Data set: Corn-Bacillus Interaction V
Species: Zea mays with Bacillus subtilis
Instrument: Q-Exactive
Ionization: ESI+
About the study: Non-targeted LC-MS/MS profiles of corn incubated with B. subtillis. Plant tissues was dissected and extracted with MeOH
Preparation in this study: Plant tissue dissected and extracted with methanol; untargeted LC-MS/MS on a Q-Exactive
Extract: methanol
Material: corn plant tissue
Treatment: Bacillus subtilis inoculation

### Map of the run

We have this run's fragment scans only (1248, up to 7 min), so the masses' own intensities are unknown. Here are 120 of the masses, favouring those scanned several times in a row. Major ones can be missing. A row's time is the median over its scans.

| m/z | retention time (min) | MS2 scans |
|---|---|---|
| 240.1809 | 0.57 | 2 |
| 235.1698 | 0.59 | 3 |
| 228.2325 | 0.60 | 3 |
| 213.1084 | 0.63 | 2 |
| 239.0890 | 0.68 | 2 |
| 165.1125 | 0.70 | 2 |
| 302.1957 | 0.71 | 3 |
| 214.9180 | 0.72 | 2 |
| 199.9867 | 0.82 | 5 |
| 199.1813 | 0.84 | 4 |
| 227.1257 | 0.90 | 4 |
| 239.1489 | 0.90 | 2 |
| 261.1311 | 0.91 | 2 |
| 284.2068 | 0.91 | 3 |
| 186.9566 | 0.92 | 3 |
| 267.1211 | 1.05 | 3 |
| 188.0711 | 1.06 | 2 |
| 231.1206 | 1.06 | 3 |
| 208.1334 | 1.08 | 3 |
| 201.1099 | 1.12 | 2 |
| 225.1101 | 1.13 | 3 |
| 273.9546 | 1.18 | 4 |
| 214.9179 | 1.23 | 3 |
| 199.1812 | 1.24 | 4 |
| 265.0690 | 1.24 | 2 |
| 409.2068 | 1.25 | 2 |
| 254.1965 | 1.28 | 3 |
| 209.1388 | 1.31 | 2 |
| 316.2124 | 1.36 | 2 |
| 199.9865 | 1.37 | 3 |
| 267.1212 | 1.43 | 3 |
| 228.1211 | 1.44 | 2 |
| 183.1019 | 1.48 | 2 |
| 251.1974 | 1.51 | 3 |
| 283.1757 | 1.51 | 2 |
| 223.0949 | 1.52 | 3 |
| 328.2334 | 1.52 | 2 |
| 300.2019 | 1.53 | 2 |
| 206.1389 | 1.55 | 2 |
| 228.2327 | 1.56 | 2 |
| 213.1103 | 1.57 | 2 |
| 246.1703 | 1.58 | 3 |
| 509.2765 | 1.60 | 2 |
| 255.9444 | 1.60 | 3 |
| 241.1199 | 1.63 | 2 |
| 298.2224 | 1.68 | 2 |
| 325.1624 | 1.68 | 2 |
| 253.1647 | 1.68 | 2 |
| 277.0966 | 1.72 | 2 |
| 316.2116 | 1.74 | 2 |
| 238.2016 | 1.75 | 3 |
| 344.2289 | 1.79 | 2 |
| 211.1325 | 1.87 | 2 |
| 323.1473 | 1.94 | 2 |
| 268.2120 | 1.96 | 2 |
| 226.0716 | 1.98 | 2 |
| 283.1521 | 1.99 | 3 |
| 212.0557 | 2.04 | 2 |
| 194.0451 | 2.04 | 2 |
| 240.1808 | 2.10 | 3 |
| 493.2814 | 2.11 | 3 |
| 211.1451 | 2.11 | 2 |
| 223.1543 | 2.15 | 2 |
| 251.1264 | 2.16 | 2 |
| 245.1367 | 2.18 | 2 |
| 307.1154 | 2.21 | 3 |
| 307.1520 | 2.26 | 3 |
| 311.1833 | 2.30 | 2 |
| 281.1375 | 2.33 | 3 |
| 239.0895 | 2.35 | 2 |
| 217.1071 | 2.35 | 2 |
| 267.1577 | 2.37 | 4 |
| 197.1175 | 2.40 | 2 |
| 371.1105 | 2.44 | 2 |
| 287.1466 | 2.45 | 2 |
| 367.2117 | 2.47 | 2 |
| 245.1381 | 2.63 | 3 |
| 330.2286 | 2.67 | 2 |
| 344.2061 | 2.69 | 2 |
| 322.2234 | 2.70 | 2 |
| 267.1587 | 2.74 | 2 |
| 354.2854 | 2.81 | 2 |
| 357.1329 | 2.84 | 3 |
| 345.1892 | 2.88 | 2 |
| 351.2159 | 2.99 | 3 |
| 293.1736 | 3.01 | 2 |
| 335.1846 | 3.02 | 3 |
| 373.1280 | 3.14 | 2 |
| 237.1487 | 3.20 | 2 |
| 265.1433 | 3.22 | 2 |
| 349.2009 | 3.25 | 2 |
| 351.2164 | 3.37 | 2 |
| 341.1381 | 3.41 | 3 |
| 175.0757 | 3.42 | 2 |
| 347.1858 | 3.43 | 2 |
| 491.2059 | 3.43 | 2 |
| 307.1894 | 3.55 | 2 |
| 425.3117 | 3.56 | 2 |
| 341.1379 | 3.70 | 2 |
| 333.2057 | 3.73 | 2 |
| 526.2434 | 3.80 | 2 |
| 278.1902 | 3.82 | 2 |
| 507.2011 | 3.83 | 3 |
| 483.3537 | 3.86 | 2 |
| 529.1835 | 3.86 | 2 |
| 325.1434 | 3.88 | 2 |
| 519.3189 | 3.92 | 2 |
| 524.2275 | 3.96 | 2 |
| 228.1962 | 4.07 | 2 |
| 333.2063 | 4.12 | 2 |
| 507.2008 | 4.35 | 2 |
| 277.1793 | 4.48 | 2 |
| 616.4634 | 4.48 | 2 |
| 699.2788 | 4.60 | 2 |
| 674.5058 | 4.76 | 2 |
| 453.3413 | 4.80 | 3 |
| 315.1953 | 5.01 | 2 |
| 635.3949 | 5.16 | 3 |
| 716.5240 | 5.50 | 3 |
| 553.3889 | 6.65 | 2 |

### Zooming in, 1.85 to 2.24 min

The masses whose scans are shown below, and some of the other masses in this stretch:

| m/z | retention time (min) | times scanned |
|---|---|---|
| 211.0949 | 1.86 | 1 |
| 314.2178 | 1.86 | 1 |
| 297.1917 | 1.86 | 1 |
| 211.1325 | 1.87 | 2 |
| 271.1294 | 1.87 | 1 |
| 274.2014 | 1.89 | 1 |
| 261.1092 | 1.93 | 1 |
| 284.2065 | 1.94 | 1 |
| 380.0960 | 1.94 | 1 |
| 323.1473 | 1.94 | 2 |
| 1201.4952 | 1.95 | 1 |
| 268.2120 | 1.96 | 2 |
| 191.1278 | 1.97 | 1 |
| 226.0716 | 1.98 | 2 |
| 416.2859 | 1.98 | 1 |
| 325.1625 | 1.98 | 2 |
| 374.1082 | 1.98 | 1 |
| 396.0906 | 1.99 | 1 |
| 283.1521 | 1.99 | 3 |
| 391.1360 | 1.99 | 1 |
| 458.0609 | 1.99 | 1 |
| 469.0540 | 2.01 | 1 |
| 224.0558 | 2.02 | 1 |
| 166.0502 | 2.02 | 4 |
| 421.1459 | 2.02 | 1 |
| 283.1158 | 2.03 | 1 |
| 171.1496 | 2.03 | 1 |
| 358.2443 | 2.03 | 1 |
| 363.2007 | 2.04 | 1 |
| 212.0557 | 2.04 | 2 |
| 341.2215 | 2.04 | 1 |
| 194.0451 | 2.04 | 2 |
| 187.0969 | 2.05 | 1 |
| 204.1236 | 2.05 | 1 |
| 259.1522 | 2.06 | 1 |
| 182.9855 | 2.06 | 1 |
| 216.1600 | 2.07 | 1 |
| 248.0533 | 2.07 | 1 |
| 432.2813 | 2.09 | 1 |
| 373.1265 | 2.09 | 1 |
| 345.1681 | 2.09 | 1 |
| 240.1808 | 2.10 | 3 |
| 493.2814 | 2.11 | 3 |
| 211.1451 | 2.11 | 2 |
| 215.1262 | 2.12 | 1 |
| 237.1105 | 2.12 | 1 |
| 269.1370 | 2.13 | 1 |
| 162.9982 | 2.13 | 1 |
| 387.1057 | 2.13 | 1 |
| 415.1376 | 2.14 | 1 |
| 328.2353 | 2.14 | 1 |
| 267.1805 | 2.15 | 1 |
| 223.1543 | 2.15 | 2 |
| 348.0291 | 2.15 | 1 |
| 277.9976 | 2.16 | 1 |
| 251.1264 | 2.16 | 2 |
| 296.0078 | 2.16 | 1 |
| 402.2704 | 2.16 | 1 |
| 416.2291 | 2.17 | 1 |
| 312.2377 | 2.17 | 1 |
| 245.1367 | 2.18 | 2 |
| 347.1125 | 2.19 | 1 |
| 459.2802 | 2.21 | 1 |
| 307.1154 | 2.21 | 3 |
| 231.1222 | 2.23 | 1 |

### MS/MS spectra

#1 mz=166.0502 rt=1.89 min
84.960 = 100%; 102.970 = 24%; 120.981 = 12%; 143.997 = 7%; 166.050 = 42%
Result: The ion is C8H8NO3+. May be an in-source fragment. Much of the strong signal is not assigned to this ion.

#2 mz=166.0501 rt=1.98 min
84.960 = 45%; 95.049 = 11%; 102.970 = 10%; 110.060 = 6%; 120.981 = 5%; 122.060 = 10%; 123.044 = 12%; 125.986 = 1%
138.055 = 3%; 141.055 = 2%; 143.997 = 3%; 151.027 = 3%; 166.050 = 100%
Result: The ion is C8H8NO3+. May be an in-source fragment.

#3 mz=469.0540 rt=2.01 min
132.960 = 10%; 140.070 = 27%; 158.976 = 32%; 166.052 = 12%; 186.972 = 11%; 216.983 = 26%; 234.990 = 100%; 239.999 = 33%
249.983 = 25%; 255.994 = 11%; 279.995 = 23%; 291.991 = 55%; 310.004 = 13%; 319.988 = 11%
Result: Likely iron adduct ion: FeC12H21N4O12+.

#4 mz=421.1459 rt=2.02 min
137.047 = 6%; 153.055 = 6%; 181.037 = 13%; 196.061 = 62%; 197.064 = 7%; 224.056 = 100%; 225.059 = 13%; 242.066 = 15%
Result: Likely COc1ccc2c(c1OC)OC(OC1OC(CO)C(O)C(O)C1O)C(=O)N2O or a close isomer (C16H21NO11, [M+NH4]+). Class: Organooxygen compounds.
Fragment ions:
  242.066: C10H12NO6+
  224.056: C10H10NO5+
  196.061: C9H10NO4+
  181.037: C8H7NO4+•
  153.055: C8H9O3+

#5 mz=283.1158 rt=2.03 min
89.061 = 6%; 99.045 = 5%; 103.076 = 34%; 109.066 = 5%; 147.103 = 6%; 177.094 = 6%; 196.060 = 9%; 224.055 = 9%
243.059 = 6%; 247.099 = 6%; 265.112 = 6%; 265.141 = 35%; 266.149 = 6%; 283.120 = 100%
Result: By mass alone: 103.076 C5H11O2+.

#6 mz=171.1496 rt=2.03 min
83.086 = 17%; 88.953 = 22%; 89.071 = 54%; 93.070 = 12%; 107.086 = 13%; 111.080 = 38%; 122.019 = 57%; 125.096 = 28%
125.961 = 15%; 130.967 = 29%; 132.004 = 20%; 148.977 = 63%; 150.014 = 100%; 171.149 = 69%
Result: Ion formula probably C9H19N2O+. This spectrum alone may not be enough to confirm it. Much of the strong signal is not assigned to this ion.

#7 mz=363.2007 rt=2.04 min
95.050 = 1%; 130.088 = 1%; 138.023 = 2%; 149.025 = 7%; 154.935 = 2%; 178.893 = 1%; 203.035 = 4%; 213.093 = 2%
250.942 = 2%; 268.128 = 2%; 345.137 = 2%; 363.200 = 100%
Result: The ion is C15H32NaO8+. This ion alone may not settle the call.

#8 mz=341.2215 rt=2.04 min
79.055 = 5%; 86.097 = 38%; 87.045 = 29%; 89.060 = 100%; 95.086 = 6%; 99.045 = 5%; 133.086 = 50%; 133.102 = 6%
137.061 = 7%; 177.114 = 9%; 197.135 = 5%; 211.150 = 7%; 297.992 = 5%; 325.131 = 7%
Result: By mass alone: 137.061 C8H9O2+, 133.086 C6H13O3+, 95.086 C7H11+, 89.060 C4H9O2+, 86.097 C5H12N+.

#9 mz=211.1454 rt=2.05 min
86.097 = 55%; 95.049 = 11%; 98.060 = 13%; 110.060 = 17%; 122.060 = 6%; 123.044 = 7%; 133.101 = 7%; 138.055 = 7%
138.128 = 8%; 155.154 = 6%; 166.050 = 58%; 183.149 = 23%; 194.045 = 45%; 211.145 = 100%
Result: C11H19N2O2+; most likely C11H18N2O2 as [M+H]+. No structure assigned.
Fragment ions:
  211.145: precursor
  183.149: C10H19N2O+ (CO lost)
  155.154: C9H19N2+ (C2O2 lost)
  138.128: C9H16N+ (C2H3NO2 lost)
  138.055: C7H8NO2+ (C4H11N lost)
  133.101: C10H13+ (CH6N2O2 lost)
  123.044: C7H7O2+ (C4H12N2 lost)
  122.060: C7H8NO+ (C4H11NO lost)
  110.060: C6H8NO+
  98.060: C5H8NO+
  95.049: C6H7O+
  86.097: C5H12N+

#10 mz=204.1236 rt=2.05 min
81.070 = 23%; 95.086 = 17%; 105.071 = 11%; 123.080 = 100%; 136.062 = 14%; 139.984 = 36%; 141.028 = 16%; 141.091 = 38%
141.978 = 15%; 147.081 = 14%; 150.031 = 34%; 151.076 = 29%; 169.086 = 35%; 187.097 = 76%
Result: C9H18NO4+; most likely C9H14O4 as [M+NH4]+. No structure assigned.
Fragment ions:
  187.097: C9H15O4+ (NH3 lost)
  169.086: C9H13O3+ (H2O + NH3 lost)
  151.076: C9H11O2+ (2 H2O + NH3 lost)
  141.091: C8H13O2+ (CH5NO2 lost)
  123.080: C8H11O+
  95.086: C7H11+
  81.070: C6H9+

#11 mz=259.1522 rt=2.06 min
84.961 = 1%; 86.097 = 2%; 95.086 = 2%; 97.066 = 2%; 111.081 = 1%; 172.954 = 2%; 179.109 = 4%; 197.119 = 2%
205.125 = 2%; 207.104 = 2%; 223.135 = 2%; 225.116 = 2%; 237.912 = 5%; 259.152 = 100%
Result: By mass alone: 95.086 C7H11+, 86.097 C5H12N+.

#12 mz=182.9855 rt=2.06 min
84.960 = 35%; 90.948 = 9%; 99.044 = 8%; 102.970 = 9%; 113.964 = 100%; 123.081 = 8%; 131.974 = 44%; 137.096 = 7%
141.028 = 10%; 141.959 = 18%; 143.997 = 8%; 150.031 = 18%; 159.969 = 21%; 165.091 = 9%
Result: Likely inorganic or metal-containing ion.

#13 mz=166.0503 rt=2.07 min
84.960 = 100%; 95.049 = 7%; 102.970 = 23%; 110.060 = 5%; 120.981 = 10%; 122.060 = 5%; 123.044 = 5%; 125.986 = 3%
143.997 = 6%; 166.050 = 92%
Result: The ion is C8H8NO3+. May be an in-source fragment. Much of the strong signal is not assigned to this ion.

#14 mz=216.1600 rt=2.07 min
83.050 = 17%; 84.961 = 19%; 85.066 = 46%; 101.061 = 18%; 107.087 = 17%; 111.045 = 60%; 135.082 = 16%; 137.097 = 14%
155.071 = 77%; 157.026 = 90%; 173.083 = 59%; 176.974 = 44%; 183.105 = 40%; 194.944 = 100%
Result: Ion formula probably C11H22NO3+. Much of the strong signal is not assigned to this ion.

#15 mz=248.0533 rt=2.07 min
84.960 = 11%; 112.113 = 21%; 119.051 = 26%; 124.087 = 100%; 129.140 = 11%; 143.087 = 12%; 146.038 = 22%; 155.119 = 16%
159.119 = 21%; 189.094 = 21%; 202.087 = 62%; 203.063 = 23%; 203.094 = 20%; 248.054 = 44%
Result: Ion formula probably C10H11NNaO5+. A better scan would help confirm this. Much of the strong signal is not assigned to this ion.

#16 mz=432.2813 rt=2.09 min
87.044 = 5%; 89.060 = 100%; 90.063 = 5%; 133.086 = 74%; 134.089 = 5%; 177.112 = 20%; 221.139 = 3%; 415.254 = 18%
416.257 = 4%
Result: [M+NH4]+ of C18H38O10, probably Nonaethylene glycol, OCCOCCOCCOCCOCCOCCOCCOCCOCCO. Class: Organooxygen compounds.
Structure candidates for C18H38O10 [M+NH4]+, most likely first:
  Nonaethylene glycol, OCCOCCOCCOCCOCCOCCOCCOCCOCCO (88%)
  something else (12%)
Fragment ions:
  415.254: C18H39O10+ (NH3 lost)
  177.112: C8H17O4+ from *CCOCCOCCOCCO
  133.086: C6H13O3+ from *CCOCCOCCO
  89.060: C4H9O2+ from *CCOCCO
  87.044: C4H7O2+

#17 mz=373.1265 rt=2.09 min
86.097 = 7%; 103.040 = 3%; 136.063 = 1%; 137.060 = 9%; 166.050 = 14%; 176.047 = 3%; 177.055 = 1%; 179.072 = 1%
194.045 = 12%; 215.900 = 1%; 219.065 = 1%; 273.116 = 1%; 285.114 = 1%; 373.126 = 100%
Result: By mass alone: 103.040 C4H7O3+, 86.097 C5H12N+.

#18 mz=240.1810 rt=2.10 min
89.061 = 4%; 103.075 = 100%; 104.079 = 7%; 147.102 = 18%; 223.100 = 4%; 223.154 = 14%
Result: [M+NH4]+ of C10H22O5, probably Tetraglyme, COCCOCCOCCOCCOC. Class: Organooxygen compounds.
Structure candidates for C10H22O5 [M+NH4]+, most likely first:
  Tetraglyme, COCCOCCOCCOCCOC (87%)
  something else (13%)
Fragment ions:
  223.154: C10H23O5+ (NH3 lost)
  147.102: C7H15O3+ from *CCOCCOCCOC
  103.075: C5H11O2+ from *CCOCCOC

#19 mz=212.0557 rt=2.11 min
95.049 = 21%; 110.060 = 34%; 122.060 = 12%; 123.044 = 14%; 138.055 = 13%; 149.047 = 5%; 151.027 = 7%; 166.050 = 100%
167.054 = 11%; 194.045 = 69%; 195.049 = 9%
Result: [M+H]+ of C9H9NO5, probably DIMBOA, COc1ccc2c(c1)OC(O)C(=O)N2O. Class: Benzoxazines.
Structure candidates for C9H9NO5 [M+H]+, most likely first:
  DIMBOA, COc1ccc2c(c1)OC(O)C(=O)N2O (79%)
  something else (21%)
Fragment ions:
  194.045: C9H8NO4+ (H2O lost)
  166.050: C8H8NO3+ (CH2O2 lost)
  138.055: C7H8NO2+ (C2H2O3 lost)
  123.044: C7H7O2+ (C2H3NO3 lost)
  122.060: C7H8NO+ (C2H2O4 lost)
  110.060: C6H8NO+
  95.049: C6H7O+

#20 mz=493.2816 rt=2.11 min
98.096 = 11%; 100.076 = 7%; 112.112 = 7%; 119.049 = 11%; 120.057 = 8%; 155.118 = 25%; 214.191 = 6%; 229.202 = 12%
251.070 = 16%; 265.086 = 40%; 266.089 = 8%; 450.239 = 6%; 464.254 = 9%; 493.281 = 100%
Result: [M+H]+ of C28H36N4O4; a weak lead is O=C1C2c3cc(ccc3OC2c2ccc(O)cc2)C2CC(O)=NCCCN1CCCCNCCCN2 or something close to it. Class: 2-arylbenzofuran flavonoids.
Structure candidates for C28H36N4O4 [M+H]+, most likely first:
  O=C1C2c3cc(ccc3OC2c2ccc(O)cc2)C2CC(O)=NCCCN1CCCCNCCCN2 (35%)
  O=C1CC2NCCCNCCCCN(CCCN1)C(=O)C=Cc1ccc(O)c(c1)Oc1ccc2cc1 (12%)
  O=C1CC2NCCCNCCCCN(CCCN1)C(=O)C1c3c(cccc32)OC1c1ccc(O)cc1 (11%)
  O=C1CC2NCCCCNCCCN(CCCN1)C(=O)C1c3cc2ccc3OC1c1ccc(O)cc1 (6%)
  something else (36%)
Fragment ions:
  493.281: precursor
  464.254: C27H34N3O4+ (CH3N lost)
  450.239: C26H32N3O4+ (C2H5N lost)
  265.086: C17H13O3+
  251.070: C16H11O3+
  229.202: C11H25N4O+
  214.191: C11H24N3O+
  155.118: C8H15N2O+
  120.057: C8H8O+•
  119.049: C8H7O+
  112.112: C7H14N+
  100.076: C5H10NO+
  98.096: C6H12N+

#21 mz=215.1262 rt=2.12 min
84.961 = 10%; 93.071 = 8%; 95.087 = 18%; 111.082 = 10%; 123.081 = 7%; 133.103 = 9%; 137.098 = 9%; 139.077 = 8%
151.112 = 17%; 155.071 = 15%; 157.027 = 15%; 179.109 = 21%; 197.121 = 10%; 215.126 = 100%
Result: Ion formula probably C9H20NaO4+. This spectrum alone may not be enough to confirm it.

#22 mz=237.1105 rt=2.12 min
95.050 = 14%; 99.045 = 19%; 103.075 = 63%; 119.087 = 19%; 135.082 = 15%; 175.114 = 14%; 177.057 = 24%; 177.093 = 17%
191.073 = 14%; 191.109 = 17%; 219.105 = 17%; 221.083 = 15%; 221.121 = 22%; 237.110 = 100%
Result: The ion is C11H18NaO4+. This ion alone may not settle the call.

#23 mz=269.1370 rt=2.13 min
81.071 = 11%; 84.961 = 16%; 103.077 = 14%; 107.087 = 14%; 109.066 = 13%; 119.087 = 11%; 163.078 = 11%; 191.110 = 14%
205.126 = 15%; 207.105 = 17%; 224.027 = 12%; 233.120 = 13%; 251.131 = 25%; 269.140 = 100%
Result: By mass alone: 81.071 C6H9+.

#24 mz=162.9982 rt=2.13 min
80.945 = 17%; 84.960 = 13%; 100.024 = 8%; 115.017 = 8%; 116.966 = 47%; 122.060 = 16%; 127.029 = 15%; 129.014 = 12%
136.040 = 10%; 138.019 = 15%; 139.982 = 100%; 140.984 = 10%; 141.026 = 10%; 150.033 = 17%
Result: Likely inorganic or metal-containing ion.

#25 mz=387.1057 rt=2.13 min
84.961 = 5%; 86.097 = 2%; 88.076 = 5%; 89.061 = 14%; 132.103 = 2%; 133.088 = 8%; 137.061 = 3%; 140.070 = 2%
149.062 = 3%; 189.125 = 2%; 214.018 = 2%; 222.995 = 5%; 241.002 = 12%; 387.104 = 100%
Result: By mass alone: 88.076 C4H10NO+, 86.097 C5H12N+.

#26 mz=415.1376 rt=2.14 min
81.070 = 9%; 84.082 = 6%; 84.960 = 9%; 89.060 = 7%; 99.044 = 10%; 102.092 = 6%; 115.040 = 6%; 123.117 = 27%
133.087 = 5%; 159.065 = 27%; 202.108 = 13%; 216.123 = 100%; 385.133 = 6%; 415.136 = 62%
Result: By mass alone: 123.117 C9H15+, 89.060 C4H9O2+, 84.082 C5H10N+, 81.070 C6H9+.

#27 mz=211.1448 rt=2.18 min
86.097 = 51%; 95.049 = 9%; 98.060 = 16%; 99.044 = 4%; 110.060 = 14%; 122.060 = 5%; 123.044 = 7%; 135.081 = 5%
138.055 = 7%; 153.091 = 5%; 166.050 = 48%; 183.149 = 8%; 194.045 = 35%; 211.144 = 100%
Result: C11H19N2O2+; most likely C11H18N2O2 as [M+H]+. No structure assigned.
Fragment ions:
  211.144: precursor
  183.149: C10H19N2O+ (CO lost)
  153.091: C9H13O2+ (C2H6N2 lost)
  138.055: C7H8NO2+ (C4H11N lost)
  135.081: C9H11O+ (C2H8N2O lost)
  123.044: C7H7O2+ (C4H12N2 lost)
  122.060: C7H8NO+ (C4H11NO lost)
  110.060: C6H8NO+
  99.044: C5H7O2+
  98.060: C5H8NO+
  95.049: C6H7O+
  86.097: C5H12N+

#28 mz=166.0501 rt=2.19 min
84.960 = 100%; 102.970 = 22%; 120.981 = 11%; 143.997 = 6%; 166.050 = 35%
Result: Likely calcium adduct ion: CaC2H12N3O3+.

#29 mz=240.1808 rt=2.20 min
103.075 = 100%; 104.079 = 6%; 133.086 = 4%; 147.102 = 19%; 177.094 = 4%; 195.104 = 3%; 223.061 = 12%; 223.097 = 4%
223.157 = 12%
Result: [M+NH4]+ of C10H22O5: Tetraglyme, COCCOCCOCCOCCOC. A better scan would help confirm this.
Structure candidates for C10H22O5 [M+NH4]+, most likely first:
  Tetraglyme, COCCOCCOCCOCCOC (91%)
  something else (9%)
Fragment ions:
  147.102: C7H15O3+ from *CCOCCOCCOC
  103.075: C5H11O2+ from *CCOCCOC

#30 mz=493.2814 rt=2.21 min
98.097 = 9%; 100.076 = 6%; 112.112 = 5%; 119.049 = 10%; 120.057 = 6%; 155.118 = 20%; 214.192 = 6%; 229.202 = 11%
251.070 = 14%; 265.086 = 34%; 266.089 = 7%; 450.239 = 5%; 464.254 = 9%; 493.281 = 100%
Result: [M+H]+ of C28H36N4O4; a weak lead is O=C1C2c3cc(ccc3OC2c2ccc(O)cc2)C2CC(O)=NCCCN1CCCCNCCCN2 or something close to it.
Structure candidates for C28H36N4O4 [M+H]+, most likely first:
  O=C1C2c3cc(ccc3OC2c2ccc(O)cc2)C2CC(O)=NCCCN1CCCCNCCCN2 (35%)
  O=C1CC2NCCCNCCCCN(CCCN1)C(=O)C=Cc1ccc(O)c(c1)Oc1ccc2cc1 (12%)
  O=C1CC2NCCCNCCCCN(CCCN1)C(=O)C1c3c(cccc32)OC1c1ccc(O)cc1 (11%)
  O=C1CC2NCCCCNCCCN(CCCN1)C(=O)C1c3cc2ccc3OC1c1ccc(O)cc1 (6%)
  something else (36%)
Fragment ions:
  493.281: precursor
  464.254: C27H34N3O4+ (CH3N lost)
  450.239: C26H32N3O4+ (C2H5N lost)
  265.086: C17H13O3+
  251.070: C16H11O3+
  229.202: C11H25N4O+
  214.192: C11H24N3O+
  155.118: C8H15N2O+
  120.057: C8H8O+•
  119.049: C8H7O+
  112.112: C7H14N+
  100.076: C5H10NO+
  98.097: C6H12N+

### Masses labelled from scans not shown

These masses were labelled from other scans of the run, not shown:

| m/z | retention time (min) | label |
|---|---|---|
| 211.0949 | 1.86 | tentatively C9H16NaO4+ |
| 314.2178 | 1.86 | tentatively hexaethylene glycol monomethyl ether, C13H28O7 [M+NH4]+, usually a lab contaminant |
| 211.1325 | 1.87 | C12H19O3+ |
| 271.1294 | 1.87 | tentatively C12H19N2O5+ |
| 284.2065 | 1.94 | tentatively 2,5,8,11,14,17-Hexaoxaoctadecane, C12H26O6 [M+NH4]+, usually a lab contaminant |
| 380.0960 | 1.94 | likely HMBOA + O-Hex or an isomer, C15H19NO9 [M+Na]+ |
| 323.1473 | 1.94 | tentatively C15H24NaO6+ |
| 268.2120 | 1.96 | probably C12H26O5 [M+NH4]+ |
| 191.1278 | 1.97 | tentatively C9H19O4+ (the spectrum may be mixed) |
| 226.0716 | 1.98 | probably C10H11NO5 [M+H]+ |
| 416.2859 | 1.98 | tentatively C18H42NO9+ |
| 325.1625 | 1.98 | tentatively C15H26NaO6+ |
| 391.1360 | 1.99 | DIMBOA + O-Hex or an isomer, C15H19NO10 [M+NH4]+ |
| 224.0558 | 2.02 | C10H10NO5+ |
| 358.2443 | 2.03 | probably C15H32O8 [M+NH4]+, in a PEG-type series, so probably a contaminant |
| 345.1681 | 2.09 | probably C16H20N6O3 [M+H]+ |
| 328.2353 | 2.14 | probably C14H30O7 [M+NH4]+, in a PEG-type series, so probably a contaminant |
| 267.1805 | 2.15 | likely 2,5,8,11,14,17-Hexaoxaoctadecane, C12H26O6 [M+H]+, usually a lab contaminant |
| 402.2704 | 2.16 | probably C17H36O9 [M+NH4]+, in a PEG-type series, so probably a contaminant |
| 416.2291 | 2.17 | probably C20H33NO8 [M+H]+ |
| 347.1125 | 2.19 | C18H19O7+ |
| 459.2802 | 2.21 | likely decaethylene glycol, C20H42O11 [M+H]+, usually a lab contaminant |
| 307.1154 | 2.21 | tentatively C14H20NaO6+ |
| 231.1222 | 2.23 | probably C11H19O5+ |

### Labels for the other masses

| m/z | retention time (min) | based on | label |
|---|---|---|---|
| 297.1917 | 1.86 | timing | probably [M+H]+ of the molecule that gives 314.2178 (tentatively hexaethylene glycol monomethyl ether), usually a lab contaminant |
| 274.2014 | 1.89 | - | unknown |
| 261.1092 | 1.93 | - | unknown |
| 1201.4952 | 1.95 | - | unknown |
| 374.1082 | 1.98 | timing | probably [M+H]+ of the molecule that gives 391.1360 (DIMBOA + O-Hex or an isomer) |
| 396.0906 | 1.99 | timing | probably [M+Na]+ of the molecule that gives 391.1360 (DIMBOA + O-Hex or an isomer) |
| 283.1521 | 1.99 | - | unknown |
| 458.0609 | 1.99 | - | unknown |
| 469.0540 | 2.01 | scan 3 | probably an iron adduct ion |
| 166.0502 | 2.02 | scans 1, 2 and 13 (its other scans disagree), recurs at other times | probably C8H8NO3+ (the spectrum may be mixed) (perhaps background, or a peak's tail) |
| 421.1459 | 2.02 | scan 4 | likely COc1ccc2c(c1OC)OC(OC1OC(CO)C(O)C(O)C1O)C(=O)N2O or an isomer, C16H21NO11 [M+NH4]+ |
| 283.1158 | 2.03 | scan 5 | unknown |
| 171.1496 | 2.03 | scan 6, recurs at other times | tentatively C9H19N2O+ (the spectrum may be mixed) (perhaps background, or a peak's tail) |
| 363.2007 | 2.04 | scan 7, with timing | probably [M+Na]+ of the molecule that gives 358.2443 (C15H32O8), in a PEG-type series, so probably a contaminant |
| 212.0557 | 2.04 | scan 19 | likely DIMBOA, C9H9NO5 [M+H]+ |
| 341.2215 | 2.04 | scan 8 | unknown |
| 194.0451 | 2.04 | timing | probably [M+H-H2O]+ of the molecule that gives 212.0557 (likely DIMBOA) |
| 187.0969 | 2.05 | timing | probably [M+H]+ of the molecule that gives 204.1236 (C9H14O4) |
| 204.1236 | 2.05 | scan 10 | probably C9H14O4 [M+NH4]+ |
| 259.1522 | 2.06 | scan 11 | unknown |
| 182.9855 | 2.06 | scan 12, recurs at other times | probably an inorganic or metal-containing ion (perhaps background, or a peak's tail) |
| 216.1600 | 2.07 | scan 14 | tentatively C11H22NO3+ (the spectrum may be mixed) |
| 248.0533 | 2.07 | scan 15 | tentatively C10H11NNaO5+ (the spectrum may be mixed) |
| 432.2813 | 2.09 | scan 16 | likely Nonaethylene glycol, C18H38O10 [M+NH4]+, usually a lab contaminant |
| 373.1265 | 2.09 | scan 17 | unknown |
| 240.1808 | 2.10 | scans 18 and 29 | likely Tetraglyme, C10H22O5 [M+NH4]+, usually a lab contaminant |
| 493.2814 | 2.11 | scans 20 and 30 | tentatively O=C1C2c3cc(ccc3OC2c2ccc(O)cc2)C2CC(O)=NCCCN1CCCCNCCCN2 or an isomer, C28H36N4O4 [M+H]+ |
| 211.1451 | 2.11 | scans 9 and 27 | probably C11H18N2O2 [M+H]+ |
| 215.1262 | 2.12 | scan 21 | tentatively C9H20NaO4+ |
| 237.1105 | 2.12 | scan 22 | probably C11H18NaO4+ |
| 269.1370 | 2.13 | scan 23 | unknown |
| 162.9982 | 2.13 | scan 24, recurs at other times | probably an inorganic or metal-containing ion (perhaps background, or a peak's tail) |
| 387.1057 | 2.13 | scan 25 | unknown |
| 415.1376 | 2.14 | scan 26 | unknown |
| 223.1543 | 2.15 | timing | probably [M+H]+ of the molecule that gives 240.1808 (likely Tetraglyme), usually a lab contaminant |
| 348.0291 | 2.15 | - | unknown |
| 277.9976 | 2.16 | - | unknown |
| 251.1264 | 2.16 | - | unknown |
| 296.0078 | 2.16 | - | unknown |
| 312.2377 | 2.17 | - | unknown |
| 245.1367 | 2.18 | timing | probably [M+Na]+ of the molecule that gives 240.1808 (likely Tetraglyme), usually a lab contaminant |

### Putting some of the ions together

- At 1.86 min, 2 masses probably come from one molecule, tentatively hexaethylene glycol monomethyl ether (C13H28O7), usually a lab contaminant: 314.2178 [M+NH4]+ and 297.1917 [M+H]+.
- At 1.99 min, 3 masses probably come from one molecule, DIMBOA + O-Hex or an isomer (C15H19NO10): 391.1360 [M+NH4]+, 374.1082 [M+H]+ and 396.0906 [M+Na]+.
- At 2.03 min, 2 masses probably come from one molecule, C15H32O8, in a PEG-type series, so probably a contaminant: 358.2443 [M+NH4]+ and 363.2007 [M+Na]+.
- At 2.04 min, 2 masses probably come from one molecule, likely DIMBOA (C9H9NO5): 212.0557 [M+H]+ and 194.0451 [M+H-H2O]+.
- At 2.05 min, 2 masses probably come from one molecule, C9H14O4: 204.1236 [M+NH4]+ and 187.0969 [M+H]+.
- At 2.10 min, 3 masses probably come from one molecule, likely Tetraglyme (C10H22O5), usually a lab contaminant: 240.1808 [M+NH4]+, 223.1543 [M+H]+ and 245.1367 [M+Na]+.